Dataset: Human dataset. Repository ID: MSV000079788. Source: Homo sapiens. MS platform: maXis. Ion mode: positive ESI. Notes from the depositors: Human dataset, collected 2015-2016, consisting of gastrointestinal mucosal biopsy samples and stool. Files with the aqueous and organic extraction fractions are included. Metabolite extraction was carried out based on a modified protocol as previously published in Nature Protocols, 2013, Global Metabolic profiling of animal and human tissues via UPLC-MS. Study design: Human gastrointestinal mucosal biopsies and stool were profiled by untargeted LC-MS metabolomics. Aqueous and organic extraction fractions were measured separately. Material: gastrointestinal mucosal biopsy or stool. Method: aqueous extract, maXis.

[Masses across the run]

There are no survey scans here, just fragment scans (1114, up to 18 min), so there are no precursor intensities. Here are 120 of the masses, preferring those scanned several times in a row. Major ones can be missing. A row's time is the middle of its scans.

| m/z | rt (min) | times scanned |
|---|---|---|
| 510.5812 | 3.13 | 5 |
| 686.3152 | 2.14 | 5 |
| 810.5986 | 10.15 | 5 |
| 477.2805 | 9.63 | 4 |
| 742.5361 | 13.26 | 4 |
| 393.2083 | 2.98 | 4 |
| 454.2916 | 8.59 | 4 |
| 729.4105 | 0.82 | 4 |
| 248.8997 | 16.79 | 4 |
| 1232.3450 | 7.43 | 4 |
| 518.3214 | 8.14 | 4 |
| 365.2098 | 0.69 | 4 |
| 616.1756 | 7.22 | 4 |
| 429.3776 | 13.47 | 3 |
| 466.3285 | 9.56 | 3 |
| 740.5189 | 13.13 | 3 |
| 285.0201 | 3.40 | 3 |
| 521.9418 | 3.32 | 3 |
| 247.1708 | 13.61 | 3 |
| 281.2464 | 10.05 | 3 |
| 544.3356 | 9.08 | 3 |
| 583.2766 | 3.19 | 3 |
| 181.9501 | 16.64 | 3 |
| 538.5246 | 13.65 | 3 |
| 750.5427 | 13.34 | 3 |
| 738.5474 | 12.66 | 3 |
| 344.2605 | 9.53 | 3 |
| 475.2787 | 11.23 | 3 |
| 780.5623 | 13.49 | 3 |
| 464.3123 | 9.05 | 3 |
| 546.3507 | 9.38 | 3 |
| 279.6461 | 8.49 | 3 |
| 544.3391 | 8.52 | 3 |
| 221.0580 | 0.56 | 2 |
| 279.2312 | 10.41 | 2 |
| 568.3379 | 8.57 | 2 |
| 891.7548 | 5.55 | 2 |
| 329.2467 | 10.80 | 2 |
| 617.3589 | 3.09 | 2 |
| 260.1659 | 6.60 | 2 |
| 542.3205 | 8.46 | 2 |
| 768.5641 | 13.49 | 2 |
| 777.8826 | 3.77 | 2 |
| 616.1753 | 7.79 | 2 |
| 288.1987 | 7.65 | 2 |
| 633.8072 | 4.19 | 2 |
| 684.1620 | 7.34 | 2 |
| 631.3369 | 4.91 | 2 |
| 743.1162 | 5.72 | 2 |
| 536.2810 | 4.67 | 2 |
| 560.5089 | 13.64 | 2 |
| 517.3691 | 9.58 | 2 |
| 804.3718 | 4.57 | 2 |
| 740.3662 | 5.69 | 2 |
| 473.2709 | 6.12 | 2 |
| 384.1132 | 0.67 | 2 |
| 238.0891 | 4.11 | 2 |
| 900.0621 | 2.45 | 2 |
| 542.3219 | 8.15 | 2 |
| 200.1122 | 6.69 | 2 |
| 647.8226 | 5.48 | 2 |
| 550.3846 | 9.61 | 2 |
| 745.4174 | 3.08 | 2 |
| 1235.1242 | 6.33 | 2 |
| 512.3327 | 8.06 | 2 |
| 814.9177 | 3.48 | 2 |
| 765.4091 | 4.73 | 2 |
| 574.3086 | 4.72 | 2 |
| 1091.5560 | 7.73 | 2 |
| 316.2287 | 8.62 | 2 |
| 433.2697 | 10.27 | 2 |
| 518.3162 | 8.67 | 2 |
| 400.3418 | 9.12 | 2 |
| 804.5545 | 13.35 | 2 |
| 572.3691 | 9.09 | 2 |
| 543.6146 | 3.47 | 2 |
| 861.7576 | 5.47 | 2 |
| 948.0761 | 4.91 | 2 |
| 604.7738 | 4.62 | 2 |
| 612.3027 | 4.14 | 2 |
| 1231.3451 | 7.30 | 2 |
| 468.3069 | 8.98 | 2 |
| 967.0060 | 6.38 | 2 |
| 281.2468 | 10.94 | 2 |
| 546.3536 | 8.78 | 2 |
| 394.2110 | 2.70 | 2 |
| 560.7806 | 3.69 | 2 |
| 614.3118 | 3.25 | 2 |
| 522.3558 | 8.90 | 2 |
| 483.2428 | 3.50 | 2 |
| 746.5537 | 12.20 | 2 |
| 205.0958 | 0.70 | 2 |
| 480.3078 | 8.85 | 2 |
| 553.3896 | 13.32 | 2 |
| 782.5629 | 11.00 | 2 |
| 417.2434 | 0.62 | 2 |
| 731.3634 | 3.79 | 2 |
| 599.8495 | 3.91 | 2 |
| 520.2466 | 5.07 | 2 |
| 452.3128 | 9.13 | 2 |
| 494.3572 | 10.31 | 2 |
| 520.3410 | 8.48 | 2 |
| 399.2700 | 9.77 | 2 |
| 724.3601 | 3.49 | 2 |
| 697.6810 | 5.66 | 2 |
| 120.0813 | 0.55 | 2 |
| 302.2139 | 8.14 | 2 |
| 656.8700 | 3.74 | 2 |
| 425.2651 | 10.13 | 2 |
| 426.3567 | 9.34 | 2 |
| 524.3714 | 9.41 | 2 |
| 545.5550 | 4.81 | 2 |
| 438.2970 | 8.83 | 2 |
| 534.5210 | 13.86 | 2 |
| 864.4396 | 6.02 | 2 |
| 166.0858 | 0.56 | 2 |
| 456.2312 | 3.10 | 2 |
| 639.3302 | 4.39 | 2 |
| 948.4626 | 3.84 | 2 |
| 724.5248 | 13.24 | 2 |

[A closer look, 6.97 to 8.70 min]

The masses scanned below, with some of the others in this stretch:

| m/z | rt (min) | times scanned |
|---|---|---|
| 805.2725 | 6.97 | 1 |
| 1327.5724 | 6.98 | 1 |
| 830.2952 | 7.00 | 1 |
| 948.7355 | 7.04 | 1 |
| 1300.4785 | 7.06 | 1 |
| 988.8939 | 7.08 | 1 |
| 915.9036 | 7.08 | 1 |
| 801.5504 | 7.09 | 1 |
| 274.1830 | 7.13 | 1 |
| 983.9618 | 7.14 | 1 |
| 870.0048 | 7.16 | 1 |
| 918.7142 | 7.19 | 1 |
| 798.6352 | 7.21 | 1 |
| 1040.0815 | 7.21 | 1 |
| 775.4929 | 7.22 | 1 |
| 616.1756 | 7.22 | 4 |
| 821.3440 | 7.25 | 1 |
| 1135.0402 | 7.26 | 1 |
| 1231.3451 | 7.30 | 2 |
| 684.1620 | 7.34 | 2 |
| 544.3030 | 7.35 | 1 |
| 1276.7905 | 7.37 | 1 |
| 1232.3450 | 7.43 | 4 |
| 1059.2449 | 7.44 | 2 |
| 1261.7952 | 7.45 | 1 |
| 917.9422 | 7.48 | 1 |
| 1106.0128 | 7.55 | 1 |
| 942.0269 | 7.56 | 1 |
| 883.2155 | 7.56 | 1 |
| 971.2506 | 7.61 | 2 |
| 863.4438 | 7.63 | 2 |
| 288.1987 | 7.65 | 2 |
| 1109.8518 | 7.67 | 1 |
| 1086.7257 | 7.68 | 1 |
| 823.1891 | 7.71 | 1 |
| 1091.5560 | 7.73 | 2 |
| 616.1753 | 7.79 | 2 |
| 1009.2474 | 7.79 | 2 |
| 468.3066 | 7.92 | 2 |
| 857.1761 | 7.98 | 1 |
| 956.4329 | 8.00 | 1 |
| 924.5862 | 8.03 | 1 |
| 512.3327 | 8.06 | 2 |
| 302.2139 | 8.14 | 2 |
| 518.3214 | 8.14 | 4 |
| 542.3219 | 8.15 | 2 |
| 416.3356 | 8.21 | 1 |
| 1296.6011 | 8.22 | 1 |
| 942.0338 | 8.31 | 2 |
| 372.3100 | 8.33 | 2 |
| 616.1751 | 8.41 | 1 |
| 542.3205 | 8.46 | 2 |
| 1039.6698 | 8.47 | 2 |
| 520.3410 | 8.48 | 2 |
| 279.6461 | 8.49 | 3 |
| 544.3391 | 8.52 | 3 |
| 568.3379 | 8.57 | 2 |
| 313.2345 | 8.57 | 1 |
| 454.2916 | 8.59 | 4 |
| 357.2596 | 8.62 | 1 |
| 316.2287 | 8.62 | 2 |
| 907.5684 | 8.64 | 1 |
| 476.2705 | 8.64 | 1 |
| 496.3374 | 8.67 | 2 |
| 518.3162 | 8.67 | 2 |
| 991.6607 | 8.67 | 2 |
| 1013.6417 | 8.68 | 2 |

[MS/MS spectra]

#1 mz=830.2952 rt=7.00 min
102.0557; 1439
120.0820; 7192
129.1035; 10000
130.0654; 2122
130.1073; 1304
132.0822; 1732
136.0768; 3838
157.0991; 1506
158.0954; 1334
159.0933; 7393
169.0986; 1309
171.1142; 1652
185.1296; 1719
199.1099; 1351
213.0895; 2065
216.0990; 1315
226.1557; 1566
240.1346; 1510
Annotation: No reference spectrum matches. No formula scored well. Fragments with one fitting formula: 102.0557 C4H8NO2+.

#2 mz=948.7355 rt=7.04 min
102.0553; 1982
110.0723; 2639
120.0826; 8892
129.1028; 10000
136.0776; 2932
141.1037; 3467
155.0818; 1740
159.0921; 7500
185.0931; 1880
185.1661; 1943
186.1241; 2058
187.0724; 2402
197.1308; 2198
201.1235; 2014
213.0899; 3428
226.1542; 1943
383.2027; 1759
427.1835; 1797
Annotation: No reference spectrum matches. No formula scored well. Fragments with one fitting formula: 141.1037 C7H13N2O+, 102.0553 C4H8NO2+.

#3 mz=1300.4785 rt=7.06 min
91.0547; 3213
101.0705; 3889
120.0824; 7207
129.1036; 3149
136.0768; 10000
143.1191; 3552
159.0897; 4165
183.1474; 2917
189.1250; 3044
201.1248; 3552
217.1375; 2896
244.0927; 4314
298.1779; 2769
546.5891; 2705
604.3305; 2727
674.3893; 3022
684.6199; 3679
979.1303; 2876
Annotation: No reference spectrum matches. No formula scored well. Fragments with one fitting formula: 101.0705 C4H9N2O+.

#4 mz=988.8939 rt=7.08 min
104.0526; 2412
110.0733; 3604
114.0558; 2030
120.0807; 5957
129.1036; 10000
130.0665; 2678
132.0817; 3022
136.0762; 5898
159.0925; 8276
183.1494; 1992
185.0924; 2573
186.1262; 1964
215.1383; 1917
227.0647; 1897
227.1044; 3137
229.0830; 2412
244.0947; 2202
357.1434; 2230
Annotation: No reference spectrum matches. No formula scored well. Fragments with one fitting formula: 114.0558 C5H8NO2+.

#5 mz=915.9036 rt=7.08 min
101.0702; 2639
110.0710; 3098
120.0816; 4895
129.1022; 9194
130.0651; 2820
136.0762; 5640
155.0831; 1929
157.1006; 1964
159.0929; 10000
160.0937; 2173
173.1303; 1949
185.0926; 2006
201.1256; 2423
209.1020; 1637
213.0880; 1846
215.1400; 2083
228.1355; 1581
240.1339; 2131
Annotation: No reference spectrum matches. No formula scored well. Fragments with one fitting formula: 101.0702 C4H9N2O+.

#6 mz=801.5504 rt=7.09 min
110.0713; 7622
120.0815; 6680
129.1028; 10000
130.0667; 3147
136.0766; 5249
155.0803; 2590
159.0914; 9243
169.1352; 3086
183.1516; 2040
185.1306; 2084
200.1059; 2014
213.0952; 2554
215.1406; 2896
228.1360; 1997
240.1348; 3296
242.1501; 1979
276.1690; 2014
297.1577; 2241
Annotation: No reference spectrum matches. No formula scored well. Fragments with one fitting formula: 169.1352 C9H17N2O+.

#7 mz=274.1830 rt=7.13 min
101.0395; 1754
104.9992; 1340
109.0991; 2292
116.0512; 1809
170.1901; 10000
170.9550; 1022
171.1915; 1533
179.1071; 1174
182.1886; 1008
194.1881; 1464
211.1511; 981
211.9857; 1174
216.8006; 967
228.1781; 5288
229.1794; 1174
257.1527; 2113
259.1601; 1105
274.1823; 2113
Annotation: Ion C14H28NO2S+, likely [M+H]+ of C14H27NO2S; structure open. This scan alone may not settle the call.
Peak formulas, by exact mass: 101.0395 C8H5+; 104.9992 C3H5O2S+; 109.0991 C8H13+; 170.1901 C11H24N+; 182.1886 C12H24N+; 194.1881 C13H24N+; 211.1511 C13H23S+; 228.1781 C13H26NS+; 274.1823 C14H28NO2S+ precursor
Chance of each structure for C14H27NO2S [M+H]+: 2-decyl-1,3-thiazolidine-4-carboxylic acid, CCCCCCCCCCC1NC(C(=O)O)CS1: 0.10; 2-(3-cyclooctylpropylamino)-3-sulfanylpropanoic acid, O=C(O)C(CS)NCCCC1CCCCCCC1: 0.05; other: 0.85

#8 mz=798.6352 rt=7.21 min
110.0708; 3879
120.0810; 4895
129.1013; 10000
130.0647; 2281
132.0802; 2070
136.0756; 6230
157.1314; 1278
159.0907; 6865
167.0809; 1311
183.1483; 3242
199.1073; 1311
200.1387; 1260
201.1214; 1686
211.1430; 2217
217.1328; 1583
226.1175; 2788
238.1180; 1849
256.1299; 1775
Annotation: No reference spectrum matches. No formula scored well.

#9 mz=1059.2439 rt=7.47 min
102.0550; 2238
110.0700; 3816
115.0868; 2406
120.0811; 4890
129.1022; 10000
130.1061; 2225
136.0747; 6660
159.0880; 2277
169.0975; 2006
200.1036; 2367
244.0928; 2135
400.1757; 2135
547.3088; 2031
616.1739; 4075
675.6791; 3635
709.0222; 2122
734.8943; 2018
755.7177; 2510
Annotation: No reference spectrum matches. No formula scored well. Fragments with one fitting formula: 115.0868 C5H11N2O+, 102.0550 C4H8NO2+.

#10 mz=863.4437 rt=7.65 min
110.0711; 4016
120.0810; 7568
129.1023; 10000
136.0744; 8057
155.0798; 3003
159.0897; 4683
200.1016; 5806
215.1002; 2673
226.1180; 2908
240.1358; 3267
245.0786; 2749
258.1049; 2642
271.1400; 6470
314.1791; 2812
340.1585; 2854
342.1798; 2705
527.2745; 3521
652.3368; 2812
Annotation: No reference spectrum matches. No formula scored well.

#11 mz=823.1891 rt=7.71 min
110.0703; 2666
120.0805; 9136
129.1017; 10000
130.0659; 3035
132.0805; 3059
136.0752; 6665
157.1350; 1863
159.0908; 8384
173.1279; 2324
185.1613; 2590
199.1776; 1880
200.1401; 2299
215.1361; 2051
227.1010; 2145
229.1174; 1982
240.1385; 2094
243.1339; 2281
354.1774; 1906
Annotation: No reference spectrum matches. No formula scored well. Fragments with one fitting formula: 157.1350 C8H17N2O+.

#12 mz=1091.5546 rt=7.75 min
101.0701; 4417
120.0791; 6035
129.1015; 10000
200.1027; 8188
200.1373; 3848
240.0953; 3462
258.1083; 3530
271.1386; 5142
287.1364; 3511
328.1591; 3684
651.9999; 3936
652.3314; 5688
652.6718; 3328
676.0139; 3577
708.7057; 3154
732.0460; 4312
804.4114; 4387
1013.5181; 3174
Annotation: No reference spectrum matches. No formula scored well. Neutral losses: C6H6 to 1013.5181. Fragments with one fitting formula: 101.0701 C4H9N2O+.

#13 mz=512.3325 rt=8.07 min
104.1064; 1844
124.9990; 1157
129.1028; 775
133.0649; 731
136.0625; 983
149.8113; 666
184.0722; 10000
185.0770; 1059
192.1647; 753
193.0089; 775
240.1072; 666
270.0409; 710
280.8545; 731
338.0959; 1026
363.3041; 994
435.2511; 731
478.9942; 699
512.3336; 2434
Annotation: Ion formula probably C24H51NO8P+.
Peak formulas, by exact mass: 104.1064 C5H14NO+; 124.9990 C2H6O4P+; 133.0649 C9H9O+; 184.0722 C5H15NO4P+; 193.0089 C2H10O8P+; 435.2511 C21H40O7P+; 512.3336 C24H51NO8P+ precursor

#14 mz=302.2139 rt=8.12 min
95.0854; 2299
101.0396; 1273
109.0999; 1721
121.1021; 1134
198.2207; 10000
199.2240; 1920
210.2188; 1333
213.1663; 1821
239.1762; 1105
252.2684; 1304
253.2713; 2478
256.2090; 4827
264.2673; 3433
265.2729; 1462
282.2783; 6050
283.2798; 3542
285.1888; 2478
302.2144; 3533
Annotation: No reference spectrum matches. No formula scored well. Neutral losses: NH3 to 285.1888, CH2O2 to 256.2090. Fragments with one fitting formula: 121.1021 C9H13+.

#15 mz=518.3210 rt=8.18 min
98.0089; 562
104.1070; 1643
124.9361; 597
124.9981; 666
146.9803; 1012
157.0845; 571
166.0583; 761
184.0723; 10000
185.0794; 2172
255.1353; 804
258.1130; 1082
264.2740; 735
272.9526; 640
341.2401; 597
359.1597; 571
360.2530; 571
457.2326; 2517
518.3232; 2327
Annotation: A weak lead: LPC 18:3, C26H48NO7P, [M+H]+.
Peak formulas, by exact mass: 104.1070 C5H14NO+; 124.9981 C2H6O4P+; 157.0845 C8H13O3+; 184.0723 C5H15NO4P+; 185.0794 C9H13O4+; 258.1130 C15H16NO3+; 359.1597 C17H28O6P+; 518.3232 C26H49NO7P+ precursor

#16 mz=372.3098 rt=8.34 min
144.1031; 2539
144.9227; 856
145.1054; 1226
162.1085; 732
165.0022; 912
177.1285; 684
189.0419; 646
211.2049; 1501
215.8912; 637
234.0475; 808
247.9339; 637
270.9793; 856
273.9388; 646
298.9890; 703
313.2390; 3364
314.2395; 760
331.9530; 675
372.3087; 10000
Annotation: Ion formula probably C21H42NO4+.

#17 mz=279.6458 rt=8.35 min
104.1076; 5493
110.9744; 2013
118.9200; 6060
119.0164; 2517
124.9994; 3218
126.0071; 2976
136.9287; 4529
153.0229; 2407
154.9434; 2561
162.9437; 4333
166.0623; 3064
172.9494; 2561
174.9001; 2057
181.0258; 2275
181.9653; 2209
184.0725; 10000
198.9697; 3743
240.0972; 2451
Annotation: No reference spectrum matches. No formula scored well.

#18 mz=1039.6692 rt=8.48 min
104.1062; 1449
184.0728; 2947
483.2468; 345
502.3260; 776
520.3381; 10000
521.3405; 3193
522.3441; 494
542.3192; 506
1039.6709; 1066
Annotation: Ion formula probably C52H101N2O14P2+. Much of the strong signal is not assigned to this ion.

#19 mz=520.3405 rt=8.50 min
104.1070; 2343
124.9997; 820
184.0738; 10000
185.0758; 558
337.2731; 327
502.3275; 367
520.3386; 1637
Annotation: Lipid: LPC 18:2 (C26H50NO7P, [M+H]+).
Peak formulas, by exact mass: 104.1070 C5H14NO+; 124.9997 C2H6O4P+; 520.3386 C26H51NO7P+ precursor

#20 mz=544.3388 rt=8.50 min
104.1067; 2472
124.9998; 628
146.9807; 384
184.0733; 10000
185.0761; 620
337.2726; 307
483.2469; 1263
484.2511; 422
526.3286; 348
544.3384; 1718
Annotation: Probably LPC 20:4, C28H50NO7P, as [M+H]+.
Peak formulas, by exact mass: 104.1067 C5H14NO+; 124.9998 C2H6O4P+; 544.3384 C28H51NO7P+ precursor

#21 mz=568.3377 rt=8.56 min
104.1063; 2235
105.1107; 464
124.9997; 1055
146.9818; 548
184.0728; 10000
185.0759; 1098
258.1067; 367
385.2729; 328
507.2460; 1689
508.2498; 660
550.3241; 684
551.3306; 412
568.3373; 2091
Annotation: Probably LPC 22:6, C30H50NO7P, as [M+H]+.
Peak formulas, by exact mass: 104.1063 C5H14NO+; 124.9997 C2H6O4P+; 184.0728 C5H15NO4P+; 550.3241 C30H49NO6P+; 568.3373 C30H51NO7P+ precursor

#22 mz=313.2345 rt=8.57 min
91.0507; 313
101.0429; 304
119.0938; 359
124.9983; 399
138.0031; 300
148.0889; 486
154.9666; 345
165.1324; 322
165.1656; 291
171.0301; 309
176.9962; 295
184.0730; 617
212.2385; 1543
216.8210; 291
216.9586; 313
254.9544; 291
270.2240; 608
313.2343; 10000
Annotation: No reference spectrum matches. No formula scored well.

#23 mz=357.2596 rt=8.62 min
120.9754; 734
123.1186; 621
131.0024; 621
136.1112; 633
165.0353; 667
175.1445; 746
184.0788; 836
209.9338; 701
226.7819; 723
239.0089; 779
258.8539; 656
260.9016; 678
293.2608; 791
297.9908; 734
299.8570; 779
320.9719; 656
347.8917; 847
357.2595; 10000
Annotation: Ion formula probably C19H37N2O2S+. This ion alone may not settle the call.

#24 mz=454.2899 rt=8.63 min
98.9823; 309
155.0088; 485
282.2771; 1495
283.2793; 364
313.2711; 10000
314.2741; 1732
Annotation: [M+H]+ of LPE 16:0, C21H44NO7P (rule-based lipid annotation). The spectrum gives chain length, not branching or attachment site.
Peak formulas, by exact mass: 155.0088 C3H8O5P+; 282.2771 C18H36NO+; 313.2711 C19H37O3+

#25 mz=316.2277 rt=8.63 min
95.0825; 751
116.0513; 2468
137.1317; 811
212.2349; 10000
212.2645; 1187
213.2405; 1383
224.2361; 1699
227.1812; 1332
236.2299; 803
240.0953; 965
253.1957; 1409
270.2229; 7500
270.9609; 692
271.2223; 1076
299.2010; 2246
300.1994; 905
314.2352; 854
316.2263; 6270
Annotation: Ion C17H34NO2S+, likely [M+H]+ of C17H33NO2S; structure open. This scan alone may not settle the call.
Peak formulas, by exact mass: 116.0513 C5H10NS+; 137.1317 C10H17+; 212.2349 C14H30N+; 224.2361 C15H30N+; 227.1812 C14H27S+; 253.1957 C16H29S+; 270.2229 C16H32NS+; 299.2010 C17H31O2S+; 300.1994 C16H30NO2S+; 316.2263 C17H34NO2S+ precursor
Chance of each structure for C17H33NO2S [M+H]+: 2-tridecyl-1,3-thiazolidine-4-carboxylic acid, CCCCCCCCCCCCCC1NC(C(=O)O)CS1: 0.48; other: 0.52

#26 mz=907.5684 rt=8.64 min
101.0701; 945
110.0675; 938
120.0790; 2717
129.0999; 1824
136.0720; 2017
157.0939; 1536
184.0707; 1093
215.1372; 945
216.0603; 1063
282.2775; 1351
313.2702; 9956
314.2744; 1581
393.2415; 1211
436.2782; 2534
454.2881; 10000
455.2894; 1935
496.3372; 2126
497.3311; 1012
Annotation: Ion formula probably C42H89N2O14P2+. This scan alone may not settle the call.
Peak formulas, by exact mass: 101.0701 C4H9N2O+; 215.1372 C10H19N2O3+; 216.0603 C5H15NO6P+; 282.2775 C18H36NO+; 313.2702 C19H37O3+

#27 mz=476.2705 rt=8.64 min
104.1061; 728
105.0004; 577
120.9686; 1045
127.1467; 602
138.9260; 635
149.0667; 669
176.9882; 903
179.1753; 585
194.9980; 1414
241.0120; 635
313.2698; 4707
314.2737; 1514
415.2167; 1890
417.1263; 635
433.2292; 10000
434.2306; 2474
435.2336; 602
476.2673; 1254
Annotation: Elutes with scan 24, and the two masses fit one molecule, C21H44NO7P, as [M+H]+ there and [M+Na]+ here. A weak lead: LPE 16:0, C21H44NO7P, [M+Na]+.
Peak formulas, by exact mass: 104.1061 C5H14NO+; 120.9686 C2H2O4P+; 127.1467 C9H19+; 313.2698 C19H37O3+; 415.2167 C19H37NaO6P+; 433.2292 C19H39NaO7P+

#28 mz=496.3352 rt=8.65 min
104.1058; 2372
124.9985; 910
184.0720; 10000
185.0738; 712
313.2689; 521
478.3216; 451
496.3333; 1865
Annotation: Lipid LPC 16:0 (C24H50NO7P, [M+H]+), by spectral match. Branching and the place of the chain on the backbone are not determined.
Peak formulas, by exact mass: 104.1058 C5H14NO+; 124.9985 C2H6O4P+; 184.0720 C5H15NO4P+; 496.3333 C24H51NO7P+ precursor

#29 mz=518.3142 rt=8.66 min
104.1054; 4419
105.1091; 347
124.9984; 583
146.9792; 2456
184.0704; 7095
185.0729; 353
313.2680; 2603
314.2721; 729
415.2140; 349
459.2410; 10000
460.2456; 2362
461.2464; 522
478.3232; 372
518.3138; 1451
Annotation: Appears at about the same time as scan 28, and the two masses fit one molecule, C24H50NO7P, as [M+H]+ there and [M+Na]+ here. So this ion is probably C24H50NNaO7P+.

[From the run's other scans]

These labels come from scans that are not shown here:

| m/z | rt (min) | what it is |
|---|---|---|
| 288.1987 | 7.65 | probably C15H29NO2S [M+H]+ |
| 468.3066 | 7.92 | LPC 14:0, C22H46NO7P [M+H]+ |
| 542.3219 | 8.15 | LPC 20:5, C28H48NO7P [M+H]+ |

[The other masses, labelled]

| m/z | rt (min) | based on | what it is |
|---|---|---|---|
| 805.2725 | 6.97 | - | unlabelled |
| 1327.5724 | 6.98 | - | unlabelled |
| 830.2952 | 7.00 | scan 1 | unlabelled |
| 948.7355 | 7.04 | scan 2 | unlabelled |
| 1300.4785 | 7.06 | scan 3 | unlabelled |
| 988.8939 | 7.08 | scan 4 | unlabelled |
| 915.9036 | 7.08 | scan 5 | unlabelled |
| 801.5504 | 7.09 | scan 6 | unlabelled |
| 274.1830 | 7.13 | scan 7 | probably C14H27NO2S [M+H]+ |
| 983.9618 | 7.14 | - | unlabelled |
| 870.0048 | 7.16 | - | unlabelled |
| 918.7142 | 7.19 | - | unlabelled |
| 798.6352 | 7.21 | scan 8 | unlabelled |
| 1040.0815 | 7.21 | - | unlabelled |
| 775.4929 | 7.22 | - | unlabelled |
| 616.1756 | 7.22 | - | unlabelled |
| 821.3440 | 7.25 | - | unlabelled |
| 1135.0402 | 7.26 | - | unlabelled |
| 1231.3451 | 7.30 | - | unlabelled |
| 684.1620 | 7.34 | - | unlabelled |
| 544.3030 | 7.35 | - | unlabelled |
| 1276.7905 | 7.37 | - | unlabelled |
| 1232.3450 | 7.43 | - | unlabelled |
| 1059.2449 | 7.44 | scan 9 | unlabelled |
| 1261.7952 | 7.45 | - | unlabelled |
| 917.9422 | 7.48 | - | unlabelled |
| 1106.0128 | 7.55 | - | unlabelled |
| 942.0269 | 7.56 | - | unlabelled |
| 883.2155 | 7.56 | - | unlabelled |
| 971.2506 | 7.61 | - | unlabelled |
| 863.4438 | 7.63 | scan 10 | unlabelled |
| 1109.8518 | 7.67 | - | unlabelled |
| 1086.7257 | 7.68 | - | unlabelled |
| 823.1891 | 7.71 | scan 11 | unlabelled |
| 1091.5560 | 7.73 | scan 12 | unlabelled |
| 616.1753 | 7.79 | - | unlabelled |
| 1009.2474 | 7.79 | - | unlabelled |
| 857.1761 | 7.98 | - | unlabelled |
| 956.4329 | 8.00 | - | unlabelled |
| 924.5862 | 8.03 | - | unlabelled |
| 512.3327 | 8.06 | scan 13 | tentatively C24H51NO8P+ |
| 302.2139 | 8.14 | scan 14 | unlabelled |
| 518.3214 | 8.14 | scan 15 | tentatively LPC 18:3, C26H48NO7P [M+H]+ |
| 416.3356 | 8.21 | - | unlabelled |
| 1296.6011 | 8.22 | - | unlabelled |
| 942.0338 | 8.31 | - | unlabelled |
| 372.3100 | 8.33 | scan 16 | tentatively C21H42NO4+ |
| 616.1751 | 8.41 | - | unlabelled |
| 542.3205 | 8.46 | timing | probably [M+Na]+ of the molecule that gives 520.3410 (LPC 18:2) |
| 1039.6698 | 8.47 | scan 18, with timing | probably [2M+H]+ of the molecule that gives 520.3410 (LPC 18:2) |
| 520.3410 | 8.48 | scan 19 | LPC 18:2, C26H50NO7P [M+H]+ |
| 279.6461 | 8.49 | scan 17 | unlabelled |
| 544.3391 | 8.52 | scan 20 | likely LPC 20:4, C28H50NO7P [M+H]+ |
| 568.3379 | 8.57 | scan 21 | likely LPC 22:6, C30H50NO7P [M+H]+ |
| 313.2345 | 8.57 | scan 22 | unlabelled |
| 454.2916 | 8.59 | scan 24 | LPE 16:0, C21H44NO7P [M+H]+ |
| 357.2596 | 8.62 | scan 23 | tentatively C19H37N2O2S+ |
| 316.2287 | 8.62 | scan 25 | probably C17H33NO2S [M+H]+ |
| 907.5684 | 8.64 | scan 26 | tentatively C42H89N2O14P2+ |
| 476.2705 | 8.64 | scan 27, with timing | probably [M+Na]+ of the molecule that gives 454.2916 (LPE 16:0) |
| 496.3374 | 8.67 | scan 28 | putatively LPC 16:0, C24H50NO7P [M+H]+ |
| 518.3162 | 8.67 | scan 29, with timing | probably [M+Na]+ of the molecule that gives 496.3374 (putatively LPC 16:0) |
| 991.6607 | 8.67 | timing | probably [2M+H]+ of the molecule that gives 496.3374 (putatively LPC 16:0) |
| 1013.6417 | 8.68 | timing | probably [2M+Na]+ of the molecule that gives 496.3374 (putatively LPC 16:0) |

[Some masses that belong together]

- At 8.48 min, 3 masses probably come from one molecule, LPC 18:2 (C26H50NO7P): 520.3410 [M+H]+, 542.3205 [M+Na]+ and 1039.6698 [2M+H]+.
- At 8.59 min, 2 masses probably come from one molecule, LPE 16:0 (C21H44NO7P): 454.2916 [M+H]+ and 476.2705 [M+Na]+.
- At 8.67 min, 4 masses probably come from one molecule, putatively LPC 16:0 (C24H50NO7P): 496.3374 [M+H]+, 518.3162 [M+Na]+, 991.6607 [2M+H]+ and 1013.6417 [2M+Na]+.